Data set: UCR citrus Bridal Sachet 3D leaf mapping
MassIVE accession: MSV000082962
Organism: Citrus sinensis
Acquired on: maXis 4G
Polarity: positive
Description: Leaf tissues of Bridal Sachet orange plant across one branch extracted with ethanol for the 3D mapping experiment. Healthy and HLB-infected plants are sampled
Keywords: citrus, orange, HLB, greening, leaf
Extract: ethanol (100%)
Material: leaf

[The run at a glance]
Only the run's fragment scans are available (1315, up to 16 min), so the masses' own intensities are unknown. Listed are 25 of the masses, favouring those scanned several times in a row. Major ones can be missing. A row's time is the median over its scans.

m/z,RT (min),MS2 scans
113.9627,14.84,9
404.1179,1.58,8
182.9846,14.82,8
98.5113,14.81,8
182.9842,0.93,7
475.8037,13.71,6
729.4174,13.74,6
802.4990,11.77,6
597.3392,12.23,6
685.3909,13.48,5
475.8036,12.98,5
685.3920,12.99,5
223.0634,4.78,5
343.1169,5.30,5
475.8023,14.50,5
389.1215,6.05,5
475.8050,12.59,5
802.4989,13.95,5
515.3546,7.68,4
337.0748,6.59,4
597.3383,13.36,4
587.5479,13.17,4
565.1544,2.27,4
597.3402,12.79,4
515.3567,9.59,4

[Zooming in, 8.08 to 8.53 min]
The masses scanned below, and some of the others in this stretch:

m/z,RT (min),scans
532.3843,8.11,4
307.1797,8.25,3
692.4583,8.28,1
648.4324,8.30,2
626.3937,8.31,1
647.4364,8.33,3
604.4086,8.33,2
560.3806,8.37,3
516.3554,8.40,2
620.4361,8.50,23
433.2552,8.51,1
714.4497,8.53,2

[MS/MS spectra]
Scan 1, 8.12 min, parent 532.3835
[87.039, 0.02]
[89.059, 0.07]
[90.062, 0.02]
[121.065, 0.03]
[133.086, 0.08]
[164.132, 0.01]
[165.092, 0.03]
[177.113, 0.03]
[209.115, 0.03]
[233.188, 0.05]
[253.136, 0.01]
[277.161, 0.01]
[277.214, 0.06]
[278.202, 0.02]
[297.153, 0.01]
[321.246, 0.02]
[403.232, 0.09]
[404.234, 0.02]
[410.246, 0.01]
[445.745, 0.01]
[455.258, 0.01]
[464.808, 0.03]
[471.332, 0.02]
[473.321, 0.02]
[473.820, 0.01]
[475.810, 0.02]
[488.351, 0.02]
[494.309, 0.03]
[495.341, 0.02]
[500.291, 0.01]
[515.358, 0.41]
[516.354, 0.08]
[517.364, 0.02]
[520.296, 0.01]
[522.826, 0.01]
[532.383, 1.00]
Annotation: Ion formula C28H54NO8+; adduct and structure open. Confidence 1.00. Likely class: Benzene and substituted derivatives.
Annotated peaks:
  121.065 = C8H9O+
  209.115 = C12H17O3+
  277.214 = C18H29O2+
  403.232 = C20H35O8+
  471.332 = C26H47O7+
  515.358 = C28H51O8+
  516.354 = C27H50NO8+
  532.383 = C28H54NO8+ precursor

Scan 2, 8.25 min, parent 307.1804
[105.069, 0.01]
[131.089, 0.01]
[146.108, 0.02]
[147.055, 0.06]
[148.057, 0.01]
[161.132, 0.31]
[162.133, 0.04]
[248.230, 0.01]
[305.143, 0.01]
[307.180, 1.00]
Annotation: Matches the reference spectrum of Fenazaquin. Formula C20H22N2O, ion [M+H]+, structure CC(C)(C)c1ccc(CCOc2ncnc3ccccc23)cc1. Stereochemistry is not determined. Class: Organoheterocyclic compounds / Diazanaphthalenes.
Annotated peaks:
  105.069 = C8H9+
  147.055 = C8H7N2O+ from *Oc1ncnc2ccccc12
  161.132 = C12H17+ from *CCc1ccc(C(C)(C)C)cc1
  307.180 = C20H23N2O+ precursor

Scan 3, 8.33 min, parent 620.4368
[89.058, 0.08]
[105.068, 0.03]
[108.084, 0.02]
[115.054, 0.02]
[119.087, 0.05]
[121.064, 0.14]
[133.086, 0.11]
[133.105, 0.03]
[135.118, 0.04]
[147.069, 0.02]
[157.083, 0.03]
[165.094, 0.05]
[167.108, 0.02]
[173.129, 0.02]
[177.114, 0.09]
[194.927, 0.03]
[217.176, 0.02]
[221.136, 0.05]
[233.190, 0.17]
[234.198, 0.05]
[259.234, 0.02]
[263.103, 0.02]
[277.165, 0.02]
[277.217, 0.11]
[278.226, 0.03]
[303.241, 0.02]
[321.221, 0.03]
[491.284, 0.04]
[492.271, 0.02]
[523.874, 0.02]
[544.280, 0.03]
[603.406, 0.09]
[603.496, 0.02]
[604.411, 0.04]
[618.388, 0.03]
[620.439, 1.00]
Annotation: Ion formula C32H62NO10+; adduct and structure open. Confidence 0.91.
Annotated peaks:
  89.058 = C4H9O2+
  115.054 = C9H7+
  121.064 = C8H9O+
  133.086 = C6H13O3+
  221.136 = C10H21O5+
  277.165 = C13H25O6+
  277.217 = C18H29O2+
  321.221 = C23H29O+
  491.284 = C24H43O10+
  603.406 = C32H59O10+
  620.439 = C32H62NO10+ precursor

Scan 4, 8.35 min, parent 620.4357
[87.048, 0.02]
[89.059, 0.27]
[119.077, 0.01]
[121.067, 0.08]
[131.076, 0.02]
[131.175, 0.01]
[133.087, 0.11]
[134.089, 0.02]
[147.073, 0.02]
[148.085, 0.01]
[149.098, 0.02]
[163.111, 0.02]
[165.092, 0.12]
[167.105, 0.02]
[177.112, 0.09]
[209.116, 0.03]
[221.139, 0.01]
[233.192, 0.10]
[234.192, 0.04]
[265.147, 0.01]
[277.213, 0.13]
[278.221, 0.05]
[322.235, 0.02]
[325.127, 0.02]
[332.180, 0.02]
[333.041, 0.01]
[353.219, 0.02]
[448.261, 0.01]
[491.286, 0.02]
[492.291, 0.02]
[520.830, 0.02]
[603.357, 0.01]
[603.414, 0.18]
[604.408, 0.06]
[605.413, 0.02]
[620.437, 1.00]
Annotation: Ion formula C32H62NO10+; adduct and structure open. Confidence 0.98.
Annotated peaks:
  89.059 = C4H9O2+
  133.087 = C6H13O3+
  163.111 = C11H15O+
  165.092 = C10H13O2+
  167.105 = C10H15O2+
  177.112 = C8H17O4+
  209.116 = C12H17O3+
  221.139 = C10H21O5+
  277.213 = C18H29O2+
  322.235 = C19H32NO3+
  325.127 = C16H21O7+
  353.219 = C16H33O8+
  491.286 = C24H43O10+
  604.408 = C31H58NO10+
  620.437 = C32H62NO10+ precursor

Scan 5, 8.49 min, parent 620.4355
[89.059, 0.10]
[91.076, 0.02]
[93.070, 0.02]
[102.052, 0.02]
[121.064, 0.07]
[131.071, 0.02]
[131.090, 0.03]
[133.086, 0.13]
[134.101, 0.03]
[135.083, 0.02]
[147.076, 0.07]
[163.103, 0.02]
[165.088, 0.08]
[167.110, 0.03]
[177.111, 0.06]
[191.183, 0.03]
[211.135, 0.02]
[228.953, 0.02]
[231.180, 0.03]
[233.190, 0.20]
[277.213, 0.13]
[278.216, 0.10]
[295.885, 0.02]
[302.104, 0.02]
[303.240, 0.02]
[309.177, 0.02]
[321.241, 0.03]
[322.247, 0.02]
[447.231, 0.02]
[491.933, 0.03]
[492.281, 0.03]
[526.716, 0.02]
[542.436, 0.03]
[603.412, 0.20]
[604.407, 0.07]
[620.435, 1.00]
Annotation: Ion formula C32H62NO10+; adduct and structure open. Confidence 0.99. Likely class: Benzene and substituted derivatives.
Annotated peaks:
  89.059 = C4H9O2+
  91.076 = C4H11O2+
  93.070 = C7H9+
  121.064 = C8H9O+
  131.071 = C6H11O3+
  133.086 = C6H13O3+
  177.111 = C8H17O4+
  277.213 = C18H29O2+
  321.241 = C20H33O3+
  492.281 = C23H42NO10+
  542.436 = C31H60NO6+
  603.412 = C32H59O10+
  604.407 = C31H58NO10+
  620.435 = C32H62NO10+ precursor

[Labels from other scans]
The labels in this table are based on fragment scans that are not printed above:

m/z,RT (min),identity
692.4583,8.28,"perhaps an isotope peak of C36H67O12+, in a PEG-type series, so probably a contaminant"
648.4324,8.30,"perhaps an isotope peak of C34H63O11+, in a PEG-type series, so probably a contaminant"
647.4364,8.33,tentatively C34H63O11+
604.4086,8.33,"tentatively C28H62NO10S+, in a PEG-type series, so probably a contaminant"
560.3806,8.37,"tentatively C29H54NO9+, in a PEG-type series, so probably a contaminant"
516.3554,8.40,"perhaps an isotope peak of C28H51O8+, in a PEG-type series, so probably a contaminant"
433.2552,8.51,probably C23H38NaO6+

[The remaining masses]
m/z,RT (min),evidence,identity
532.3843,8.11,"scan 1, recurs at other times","C28H54NO8+ (perhaps background, or a peak's tail)"
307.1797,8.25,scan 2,"putatively Fenazaquin, C20H22N2O [M+H]+"
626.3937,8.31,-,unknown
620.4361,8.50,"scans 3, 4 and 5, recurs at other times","C32H62NO10+ (perhaps background, or a peak's tail)"
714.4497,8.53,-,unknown